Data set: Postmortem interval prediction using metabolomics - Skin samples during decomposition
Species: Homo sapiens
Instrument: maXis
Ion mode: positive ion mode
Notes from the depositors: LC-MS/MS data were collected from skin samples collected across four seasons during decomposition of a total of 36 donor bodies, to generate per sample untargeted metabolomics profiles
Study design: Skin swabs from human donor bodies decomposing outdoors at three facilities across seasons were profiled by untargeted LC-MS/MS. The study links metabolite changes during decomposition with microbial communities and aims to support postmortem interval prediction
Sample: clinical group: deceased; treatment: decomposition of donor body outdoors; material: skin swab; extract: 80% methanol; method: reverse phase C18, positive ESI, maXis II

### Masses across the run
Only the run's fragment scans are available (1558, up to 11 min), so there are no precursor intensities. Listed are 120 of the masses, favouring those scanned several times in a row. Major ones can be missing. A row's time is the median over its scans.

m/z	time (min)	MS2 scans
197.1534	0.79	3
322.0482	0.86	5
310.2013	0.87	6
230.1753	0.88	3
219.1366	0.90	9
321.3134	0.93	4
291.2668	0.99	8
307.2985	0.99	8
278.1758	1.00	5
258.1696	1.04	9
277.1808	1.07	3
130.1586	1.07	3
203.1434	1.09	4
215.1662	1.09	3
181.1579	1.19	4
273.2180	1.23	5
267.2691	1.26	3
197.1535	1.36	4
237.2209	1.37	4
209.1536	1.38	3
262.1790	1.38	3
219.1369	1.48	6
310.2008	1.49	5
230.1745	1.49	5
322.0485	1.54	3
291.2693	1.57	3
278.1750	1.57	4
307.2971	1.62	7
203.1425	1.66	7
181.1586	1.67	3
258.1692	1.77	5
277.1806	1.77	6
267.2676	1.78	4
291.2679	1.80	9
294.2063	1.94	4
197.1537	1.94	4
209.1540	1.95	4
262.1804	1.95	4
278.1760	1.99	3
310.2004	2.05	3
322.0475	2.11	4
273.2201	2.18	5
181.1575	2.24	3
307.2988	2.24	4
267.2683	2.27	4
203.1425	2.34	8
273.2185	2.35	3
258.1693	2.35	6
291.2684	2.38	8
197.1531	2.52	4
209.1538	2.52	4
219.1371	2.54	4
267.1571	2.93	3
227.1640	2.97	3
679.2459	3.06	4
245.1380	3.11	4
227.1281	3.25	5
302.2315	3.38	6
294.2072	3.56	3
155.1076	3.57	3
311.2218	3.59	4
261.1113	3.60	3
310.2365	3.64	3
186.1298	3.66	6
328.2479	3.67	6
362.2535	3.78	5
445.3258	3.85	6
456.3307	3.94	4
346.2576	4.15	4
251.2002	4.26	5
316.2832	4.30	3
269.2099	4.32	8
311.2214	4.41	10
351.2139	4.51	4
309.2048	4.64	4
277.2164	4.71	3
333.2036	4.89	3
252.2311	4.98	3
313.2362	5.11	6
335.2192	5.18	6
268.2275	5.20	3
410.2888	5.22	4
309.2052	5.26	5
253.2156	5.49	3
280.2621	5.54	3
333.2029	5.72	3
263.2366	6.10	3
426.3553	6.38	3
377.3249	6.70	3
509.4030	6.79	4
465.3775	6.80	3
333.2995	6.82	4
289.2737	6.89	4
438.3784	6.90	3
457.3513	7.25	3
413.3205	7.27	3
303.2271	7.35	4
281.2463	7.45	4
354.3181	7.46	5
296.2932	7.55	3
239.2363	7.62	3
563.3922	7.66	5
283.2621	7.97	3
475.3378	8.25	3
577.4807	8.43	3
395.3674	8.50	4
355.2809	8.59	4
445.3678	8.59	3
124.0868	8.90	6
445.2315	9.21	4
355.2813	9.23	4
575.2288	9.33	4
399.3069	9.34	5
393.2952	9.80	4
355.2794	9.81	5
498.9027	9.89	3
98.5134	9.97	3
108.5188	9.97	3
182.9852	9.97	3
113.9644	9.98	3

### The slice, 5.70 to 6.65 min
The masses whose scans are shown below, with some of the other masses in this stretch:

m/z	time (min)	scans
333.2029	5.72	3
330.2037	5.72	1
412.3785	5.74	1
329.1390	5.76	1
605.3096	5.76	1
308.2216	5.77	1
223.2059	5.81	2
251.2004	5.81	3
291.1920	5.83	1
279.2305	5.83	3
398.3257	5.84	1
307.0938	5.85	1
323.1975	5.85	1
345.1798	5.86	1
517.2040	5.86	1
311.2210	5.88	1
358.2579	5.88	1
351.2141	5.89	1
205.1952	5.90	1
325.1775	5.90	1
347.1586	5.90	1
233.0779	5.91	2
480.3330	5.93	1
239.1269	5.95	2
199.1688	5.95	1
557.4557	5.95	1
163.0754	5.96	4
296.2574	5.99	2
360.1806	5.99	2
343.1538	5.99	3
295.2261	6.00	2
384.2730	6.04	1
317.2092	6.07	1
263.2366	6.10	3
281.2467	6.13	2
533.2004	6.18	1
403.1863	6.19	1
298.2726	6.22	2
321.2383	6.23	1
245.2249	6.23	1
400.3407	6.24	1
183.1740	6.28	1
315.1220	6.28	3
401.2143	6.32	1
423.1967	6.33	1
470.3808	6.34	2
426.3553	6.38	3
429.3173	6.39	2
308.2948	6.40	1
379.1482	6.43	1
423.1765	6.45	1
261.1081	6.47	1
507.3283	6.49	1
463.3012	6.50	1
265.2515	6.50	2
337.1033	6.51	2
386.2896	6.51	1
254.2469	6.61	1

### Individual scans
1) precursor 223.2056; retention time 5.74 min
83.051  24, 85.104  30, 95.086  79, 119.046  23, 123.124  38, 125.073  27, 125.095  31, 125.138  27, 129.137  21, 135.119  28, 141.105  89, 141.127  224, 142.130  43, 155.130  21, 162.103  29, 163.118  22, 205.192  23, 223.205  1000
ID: Ion formula C15H27O+; adduct and structure open.

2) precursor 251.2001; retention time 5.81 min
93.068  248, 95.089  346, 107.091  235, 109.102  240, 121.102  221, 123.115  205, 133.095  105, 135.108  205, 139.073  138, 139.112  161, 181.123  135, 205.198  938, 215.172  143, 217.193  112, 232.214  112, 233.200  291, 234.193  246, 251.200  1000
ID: Best ion formula, uncertain: C16H27O2+.
Possible structures for C16H26O2 [M+H]+ (probability):
caryophyllene formate, CC12CCCC(OC=O)(C1)C1CC(C)(C)C1CC2: 9%
(4,4,8-trimethyl-2-tricyclo[6.3.1.01,5]dodecanyl) formate, CC12CCCC3(C1)C(OC=O)CC(C)(C)C3CC2: 7%
CC1(C)CCCC2(OC=O)C(C)(C)C3CCC12C3: 4%
C=CC(C)(CCC=C(C)CCC=C(C)C)OC=O: 3%
something else: 77%
Assigned peaks:
93.068 C7H9+
109.102 C8H13+
121.102 C9H13+
123.115 C9H15+
139.112 C9H15O+
181.123 C11H17O2+
205.198 C15H25+
251.200 C16H27O2+ (precursor)

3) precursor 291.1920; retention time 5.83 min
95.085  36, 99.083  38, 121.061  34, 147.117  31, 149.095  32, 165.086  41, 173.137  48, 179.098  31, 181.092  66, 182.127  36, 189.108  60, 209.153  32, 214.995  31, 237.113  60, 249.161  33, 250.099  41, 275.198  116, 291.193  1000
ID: Best ion formula, uncertain: C18H27O3+. This scan alone may not settle the call.

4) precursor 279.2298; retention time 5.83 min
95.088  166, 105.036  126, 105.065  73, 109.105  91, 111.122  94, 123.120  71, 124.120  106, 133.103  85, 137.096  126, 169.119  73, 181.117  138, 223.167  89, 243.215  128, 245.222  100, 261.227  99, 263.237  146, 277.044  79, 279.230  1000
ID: Ion formula C18H31O2+; adduct and structure open. This scan alone may not settle the call.

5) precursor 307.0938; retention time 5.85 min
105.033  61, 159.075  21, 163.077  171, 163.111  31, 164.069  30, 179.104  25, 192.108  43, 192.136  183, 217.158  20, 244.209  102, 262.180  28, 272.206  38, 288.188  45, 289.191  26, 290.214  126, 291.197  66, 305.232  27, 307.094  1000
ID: Best ion formula, uncertain: C17H16NaO4+. This scan alone may not settle the call.

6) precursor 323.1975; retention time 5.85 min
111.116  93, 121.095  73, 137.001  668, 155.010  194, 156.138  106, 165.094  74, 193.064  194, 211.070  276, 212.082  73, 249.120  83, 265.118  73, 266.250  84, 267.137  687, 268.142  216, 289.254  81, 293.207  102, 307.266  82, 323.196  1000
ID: [M+H]+ of C15H31O5P; best candidate, uncertain: butyl 3-dibutoxyphosphorylpropanoate, CCCCOC(=O)CCP(=O)(OCCCC)OCCCC. Likely class: Organic phosphonic acids and derivatives. This scan alone may not settle the call.
Possible structures for C15H31O5P [M+H]+ (probability):
butyl 3-dibutoxyphosphorylpropanoate, CCCCOC(=O)CCP(=O)(OCCCC)OCCCC: 65%
something else: 35%
Assigned peaks:
111.116 C8H15+
137.001 C3H6O4P+
155.010 C3H8O5P+
193.064 C7H14O4P+
265.118 C11H22O5P+
267.137 C11H24O5P+
323.196 C15H32O5P+ (precursor)

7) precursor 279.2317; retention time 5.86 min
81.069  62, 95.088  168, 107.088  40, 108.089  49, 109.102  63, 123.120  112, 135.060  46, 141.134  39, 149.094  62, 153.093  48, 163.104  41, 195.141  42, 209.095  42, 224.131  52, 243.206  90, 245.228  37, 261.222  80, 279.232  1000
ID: Best ion formula, uncertain: C18H31O2+.

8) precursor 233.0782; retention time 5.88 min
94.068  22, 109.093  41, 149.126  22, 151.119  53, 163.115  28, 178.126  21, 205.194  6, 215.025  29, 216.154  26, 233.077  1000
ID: Best ion formula, uncertain: C11H14NaO4+. Another ion of the same compound would help confirm this.

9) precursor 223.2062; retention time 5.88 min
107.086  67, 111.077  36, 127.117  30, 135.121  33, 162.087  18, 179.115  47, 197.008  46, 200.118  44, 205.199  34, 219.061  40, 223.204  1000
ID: Best ion formula, uncertain: C15H27O+.

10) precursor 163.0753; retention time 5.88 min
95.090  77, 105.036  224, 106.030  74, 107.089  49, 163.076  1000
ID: Ion formula C10H11O2+; adduct and structure open. This scan alone may not settle the call.

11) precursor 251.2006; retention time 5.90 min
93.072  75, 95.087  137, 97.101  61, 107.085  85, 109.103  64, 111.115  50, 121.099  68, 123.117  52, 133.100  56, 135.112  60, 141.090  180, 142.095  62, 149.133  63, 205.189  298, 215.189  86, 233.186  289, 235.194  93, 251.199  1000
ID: Best ion formula, uncertain: C16H27O2+.

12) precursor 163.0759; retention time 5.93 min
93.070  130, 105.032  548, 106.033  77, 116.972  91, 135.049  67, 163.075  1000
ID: Ion formula C10H11O2+; adduct and structure open. This scan alone may not settle the call.

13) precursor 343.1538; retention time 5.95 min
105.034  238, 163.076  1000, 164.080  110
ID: [M+H]+ of C20H22O5; best candidate, uncertain: Di(propylene glycol) dibenzoate, CC(COCC(C)OC(=O)c1ccccc1)OC(=O)c1ccccc1. Likely class: Benzene and substituted derivatives.
Possible structures for C20H22O5 [M+H]+ (probability):
Di(propylene glycol) dibenzoate, CC(COCC(C)OC(=O)c1ccccc1)OC(=O)c1ccccc1: 61%
2-(2-benzoyloxypropoxy)propyl benzoate, CC(COC(=O)c1ccccc1)OCC(C)OC(=O)c1ccccc1: 11%
3-(3-benzoyloxypropoxy)propyl benzoate, O=C(OCCCOCCCOC(=O)c1ccccc1)c1ccccc1: 10%
2-(1-benzoyloxypropan-2-yloxy)propyl benzoate, CC(COC(=O)c1ccccc1)OC(C)COC(=O)c1ccccc1: 9%
something else: 9%
Assigned peaks:
105.034 C7H5O+
163.076 C10H11O2+

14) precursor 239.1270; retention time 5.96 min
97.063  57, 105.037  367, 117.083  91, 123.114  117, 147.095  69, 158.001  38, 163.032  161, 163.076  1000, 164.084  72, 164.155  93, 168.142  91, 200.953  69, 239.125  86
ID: C13H19O4+; most likely C13H18O4 as [M+H]+. No structure assigned. Likely class: Benzene and substituted derivatives. This scan alone may not settle the call.
Possible structures for C13H18O4 [M+H]+ (probability):
1-(2-hydroxypropoxy)propan-2-yl benzoate, CC(O)COCC(C)OC(=O)c1ccccc1: 16%
1-(1-hydroxypropan-2-yloxy)propan-2-yl benzoate, CC(CO)OCC(C)OC(=O)c1ccccc1: 7%
2-(2-hydroxypropoxy)propyl benzoate, CC(O)COC(C)COC(=O)c1ccccc1: 7%
3-(3-hydroxypropoxy)propyl benzoate, O=C(OCCCOCCCO)c1ccccc1: 5%
2-(1-hydroxypropan-2-yloxy)propyl benzoate, CC(CO)OC(C)COC(=O)c1ccccc1: 4%
something else: 61%
Assigned peaks:
163.076 C10H11O2+
239.125 C13H19O4+ (precursor)

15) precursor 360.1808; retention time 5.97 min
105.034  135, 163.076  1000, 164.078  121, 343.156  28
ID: [M+NH4]+ of C20H22O5; best candidate, uncertain: Di(propylene glycol) dibenzoate, CC(COCC(C)OC(=O)c1ccccc1)OC(=O)c1ccccc1. Likely class: Benzene and substituted derivatives.
Possible structures for C20H22O5 [M+NH4]+ (probability):
Di(propylene glycol) dibenzoate, CC(COCC(C)OC(=O)c1ccccc1)OC(=O)c1ccccc1: 63%
2-(2-benzoyloxypropoxy)propyl benzoate, CC(COC(=O)c1ccccc1)OCC(C)OC(=O)c1ccccc1: 14%
2-(1-benzoyloxypropan-2-yloxy)propyl benzoate, CC(COC(=O)c1ccccc1)OC(C)COC(=O)c1ccccc1: 6%
3-(3-benzoyloxypropoxy)propyl benzoate, O=C(OCCCOCCCOC(=O)c1ccccc1)c1ccccc1: 4%
something else: 13%
Assigned peaks:
105.034 C7H5O+
163.076 C10H11O2+

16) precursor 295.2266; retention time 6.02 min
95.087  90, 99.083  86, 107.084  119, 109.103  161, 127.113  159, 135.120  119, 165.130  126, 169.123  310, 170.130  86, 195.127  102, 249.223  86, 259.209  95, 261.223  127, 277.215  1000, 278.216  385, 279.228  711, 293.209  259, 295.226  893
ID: Ion formula C18H31O3+; adduct and structure open.

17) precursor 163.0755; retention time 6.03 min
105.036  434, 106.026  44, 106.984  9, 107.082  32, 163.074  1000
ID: Ion formula C10H11O2+; adduct and structure open. This scan alone may not settle the call.

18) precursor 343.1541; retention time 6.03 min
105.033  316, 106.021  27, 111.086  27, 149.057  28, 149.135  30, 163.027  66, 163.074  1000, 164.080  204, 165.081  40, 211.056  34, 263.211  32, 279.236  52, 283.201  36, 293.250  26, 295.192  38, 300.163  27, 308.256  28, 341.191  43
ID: [M+H]+ of C20H22O5; best candidate, uncertain: Di(propylene glycol) dibenzoate, CC(COCC(C)OC(=O)c1ccccc1)OC(=O)c1ccccc1. This scan alone may not settle the call.
Possible structures for C20H22O5 [M+H]+ (probability):
Di(propylene glycol) dibenzoate, CC(COCC(C)OC(=O)c1ccccc1)OC(=O)c1ccccc1: 50%
2-(2-benzoyloxypropoxy)propyl benzoate, CC(COC(=O)c1ccccc1)OCC(C)OC(=O)c1ccccc1: 4%
something else: 46%
Assigned peaks:
105.033 C7H5O+
163.074 C10H11O2+

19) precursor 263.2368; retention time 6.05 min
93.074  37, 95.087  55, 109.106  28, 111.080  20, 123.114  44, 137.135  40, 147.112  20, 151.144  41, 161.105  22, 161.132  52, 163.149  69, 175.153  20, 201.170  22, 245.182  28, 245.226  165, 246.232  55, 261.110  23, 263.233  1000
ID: Losses from the precursor: H2O to 245.226. Formula candidates: C18H31O+, score 0.88. Assuming C18H31O+: peaks explained: 245.226 C18H29+, 163.149 C12H19+, 161.132 C12H17+, 111.080 C7H11O+, 95.087 C7H11+.

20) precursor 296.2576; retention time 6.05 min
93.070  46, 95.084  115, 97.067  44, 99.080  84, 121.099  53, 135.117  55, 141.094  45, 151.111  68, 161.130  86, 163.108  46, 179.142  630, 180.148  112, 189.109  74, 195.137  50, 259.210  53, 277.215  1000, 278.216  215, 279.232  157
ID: Best ion formula, uncertain: C18H34NO2+.

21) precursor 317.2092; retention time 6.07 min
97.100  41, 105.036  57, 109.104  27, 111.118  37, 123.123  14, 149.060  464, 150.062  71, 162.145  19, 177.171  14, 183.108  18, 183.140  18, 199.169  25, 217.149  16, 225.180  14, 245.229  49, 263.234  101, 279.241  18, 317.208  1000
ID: Ion formula C18H30NaO3+; adduct and structure open. Another ion of the same compound would help confirm this.
Assigned peaks:
97.100 C7H13+
111.118 C8H15+
149.060 C9H9O2+
199.169 C12H23O2+
317.208 C18H30NaO3+ (precursor)

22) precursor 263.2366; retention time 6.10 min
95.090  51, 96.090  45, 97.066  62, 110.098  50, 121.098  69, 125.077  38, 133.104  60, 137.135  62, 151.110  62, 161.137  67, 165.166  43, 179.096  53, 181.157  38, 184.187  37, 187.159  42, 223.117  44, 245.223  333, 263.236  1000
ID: Best ion formula, uncertain: C18H31O+.

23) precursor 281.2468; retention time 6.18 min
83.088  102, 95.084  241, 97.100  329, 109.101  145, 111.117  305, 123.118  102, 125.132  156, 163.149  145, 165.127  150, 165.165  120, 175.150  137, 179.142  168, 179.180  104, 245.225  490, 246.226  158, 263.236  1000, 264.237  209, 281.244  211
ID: Ion formula C18H33O2+; adduct and structure open. Likely class: Fatty Acyls.
Assigned peaks:
97.100 C7H13+
109.101 C8H13+
111.117 C8H15+
123.118 C9H15+
125.132 C9H17+
163.149 C12H19+
165.127 C11H17O+
165.165 C12H21+
179.142 C12H19O+
179.180 C13H23+
245.225 C18H29+
263.236 C18H31O+
281.244 C18H33O2+ (precursor)

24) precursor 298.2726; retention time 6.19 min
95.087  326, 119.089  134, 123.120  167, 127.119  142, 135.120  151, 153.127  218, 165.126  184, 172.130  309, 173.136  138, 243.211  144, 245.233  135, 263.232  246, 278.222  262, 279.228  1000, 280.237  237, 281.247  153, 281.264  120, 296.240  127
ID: Losses from the precursor: NH3 to 281.247. Low-mass fragments fit 95.087 C7H11+.

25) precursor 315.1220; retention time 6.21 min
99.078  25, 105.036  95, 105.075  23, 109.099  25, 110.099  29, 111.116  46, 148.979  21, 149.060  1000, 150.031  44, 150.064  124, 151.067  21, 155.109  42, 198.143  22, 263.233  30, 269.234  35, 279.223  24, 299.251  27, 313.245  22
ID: [M+H]+ of C18H18O5, probably Diethylene glycol dibenzoate, O=C(OCCOCCOC(=O)c1ccccc1)c1ccccc1. This scan alone may not settle the call.
Possible structures for C18H18O5 [M+H]+ (probability):
Diethylene glycol dibenzoate, O=C(OCCOCCOC(=O)c1ccccc1)c1ccccc1: 86%
something else: 14%
Assigned peaks:
149.060 C9H9O2+

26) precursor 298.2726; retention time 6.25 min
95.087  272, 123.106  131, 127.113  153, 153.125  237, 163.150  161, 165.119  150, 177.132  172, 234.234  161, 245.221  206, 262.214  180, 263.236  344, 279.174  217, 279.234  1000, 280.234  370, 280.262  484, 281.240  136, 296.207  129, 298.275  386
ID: Best ion formula, uncertain: C18H36NO2+. Some main peaks are unassigned, so the spectrum may be mixed.

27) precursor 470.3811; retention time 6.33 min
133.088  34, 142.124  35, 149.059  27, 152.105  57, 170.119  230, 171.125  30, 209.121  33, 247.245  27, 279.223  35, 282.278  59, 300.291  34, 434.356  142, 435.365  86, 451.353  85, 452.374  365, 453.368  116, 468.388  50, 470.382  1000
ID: Tentatively the lipid Cer 27:2;O4 (C27H51NO5, [M+H]+).
Assigned peaks:
142.124 C8H16NO+
149.059 C9H9O2+
152.105 C9H14NO+
170.119 C9H16NO2+
282.278 C18H36NO+
300.291 C18H38NO2+
452.374 C27H50NO4+
470.382 C27H52NO5+ (precursor)

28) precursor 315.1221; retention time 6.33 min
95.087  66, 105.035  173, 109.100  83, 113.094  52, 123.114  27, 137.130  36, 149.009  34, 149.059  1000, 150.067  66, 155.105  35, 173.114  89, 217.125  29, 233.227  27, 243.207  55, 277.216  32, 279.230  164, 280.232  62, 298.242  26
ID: [M+H]+ of C18H18O5; best candidate, uncertain: Diethylene glycol dibenzoate, O=C(OCCOCCOC(=O)c1ccccc1)c1ccccc1.
Possible structures for C18H18O5 [M+H]+ (probability):
Diethylene glycol dibenzoate, O=C(OCCOCCOC(=O)c1ccccc1)c1ccccc1: 60%
something else: 40%
Assigned peaks:
95.087 C7H11+
105.035 C7H5O+
109.100 C8H13+
113.094 C7H13O+
149.059 C9H9O2+

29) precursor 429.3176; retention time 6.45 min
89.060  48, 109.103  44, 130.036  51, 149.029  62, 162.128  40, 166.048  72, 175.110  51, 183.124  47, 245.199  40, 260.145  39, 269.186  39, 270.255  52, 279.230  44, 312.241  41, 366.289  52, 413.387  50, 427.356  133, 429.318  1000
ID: Best ion formula, uncertain: C22H46NaO6+. Another ion of the same compound would help confirm this.

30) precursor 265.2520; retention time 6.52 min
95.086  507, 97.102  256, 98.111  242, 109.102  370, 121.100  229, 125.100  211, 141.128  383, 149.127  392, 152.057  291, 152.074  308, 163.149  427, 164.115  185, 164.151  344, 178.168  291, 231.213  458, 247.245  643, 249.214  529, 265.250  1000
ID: Ion formula C18H33O+; adduct and structure open. This scan alone may not settle the call.

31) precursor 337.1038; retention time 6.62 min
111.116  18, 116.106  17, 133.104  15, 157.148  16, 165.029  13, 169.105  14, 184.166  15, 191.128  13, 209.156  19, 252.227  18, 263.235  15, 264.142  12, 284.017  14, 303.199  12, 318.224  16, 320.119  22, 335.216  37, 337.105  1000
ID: Ion formula C18H18NaO5+; adduct and structure open. Another ion of the same compound would help confirm this.

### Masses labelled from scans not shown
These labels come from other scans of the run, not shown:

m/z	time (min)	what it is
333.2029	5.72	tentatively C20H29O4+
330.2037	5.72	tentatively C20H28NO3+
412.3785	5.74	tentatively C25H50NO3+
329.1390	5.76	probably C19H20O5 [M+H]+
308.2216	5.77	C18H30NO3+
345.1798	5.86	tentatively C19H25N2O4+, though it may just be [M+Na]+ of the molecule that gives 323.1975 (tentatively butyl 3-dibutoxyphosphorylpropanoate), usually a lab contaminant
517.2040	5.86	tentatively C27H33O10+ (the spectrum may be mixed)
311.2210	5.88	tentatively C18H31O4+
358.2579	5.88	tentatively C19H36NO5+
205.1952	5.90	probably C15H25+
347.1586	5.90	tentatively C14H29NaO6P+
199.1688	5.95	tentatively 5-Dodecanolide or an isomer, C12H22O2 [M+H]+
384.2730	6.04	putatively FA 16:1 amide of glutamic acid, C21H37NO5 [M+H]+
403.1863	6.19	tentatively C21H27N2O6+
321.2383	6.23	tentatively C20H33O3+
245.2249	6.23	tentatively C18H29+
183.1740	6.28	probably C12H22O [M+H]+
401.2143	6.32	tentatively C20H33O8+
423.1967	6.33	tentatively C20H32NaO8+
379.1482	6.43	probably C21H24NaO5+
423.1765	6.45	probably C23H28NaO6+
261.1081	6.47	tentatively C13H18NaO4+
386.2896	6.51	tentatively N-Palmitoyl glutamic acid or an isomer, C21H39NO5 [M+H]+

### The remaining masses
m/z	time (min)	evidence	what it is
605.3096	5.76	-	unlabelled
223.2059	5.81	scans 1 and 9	probably C15H27O+
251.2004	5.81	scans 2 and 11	tentatively C16H27O2+
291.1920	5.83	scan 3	tentatively C18H27O3+
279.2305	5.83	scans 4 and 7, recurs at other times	probably C18H31O2+ (perhaps background, or a peak's tail)
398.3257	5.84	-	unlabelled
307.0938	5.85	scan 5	tentatively C17H16NaO4+
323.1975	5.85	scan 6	tentatively butyl 3-dibutoxyphosphorylpropanoate, C15H31O5P [M+H]+, usually a lab contaminant
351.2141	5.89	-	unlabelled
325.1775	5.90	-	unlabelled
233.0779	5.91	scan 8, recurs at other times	tentatively C11H14NaO4+ (perhaps background, or a peak's tail)
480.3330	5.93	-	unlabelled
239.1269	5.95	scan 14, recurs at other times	probably C13H18O4 [M+H]+ (perhaps background, or a peak's tail)
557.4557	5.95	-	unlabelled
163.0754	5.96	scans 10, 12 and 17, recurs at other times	probably C10H11O2+ (perhaps background, or a peak's tail)
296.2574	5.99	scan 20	tentatively C18H34NO2+
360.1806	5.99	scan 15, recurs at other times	tentatively Di(propylene glycol) dibenzoate, C20H22O5 [M+NH4]+, usually a lab contaminant (perhaps background, or a peak's tail)
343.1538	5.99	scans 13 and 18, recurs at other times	tentatively Di(propylene glycol) dibenzoate, C20H22O5 [M+H]+, usually a lab contaminant (perhaps background, or a peak's tail)
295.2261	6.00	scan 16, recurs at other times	probably C18H31O3+ (perhaps background, or a peak's tail)
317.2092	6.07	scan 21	probably C18H30NaO3+
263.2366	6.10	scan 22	tentatively C18H31O+
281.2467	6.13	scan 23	C18H33O2+
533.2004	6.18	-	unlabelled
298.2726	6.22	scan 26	tentatively C18H36NO2+ (the spectrum may be mixed)
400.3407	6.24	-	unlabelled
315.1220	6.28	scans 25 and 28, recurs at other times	likely Diethylene glycol dibenzoate, C18H18O5 [M+H]+, usually a lab contaminant (perhaps background, or a peak's tail)
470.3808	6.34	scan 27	tentatively Cer 27:2;O4, C27H51NO5 [M+H]+
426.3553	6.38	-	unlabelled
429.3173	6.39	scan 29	tentatively C22H46NaO6+
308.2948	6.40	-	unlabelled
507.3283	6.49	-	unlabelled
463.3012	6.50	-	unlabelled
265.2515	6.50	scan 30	probably C18H33O+
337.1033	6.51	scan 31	probably C18H18NaO5+
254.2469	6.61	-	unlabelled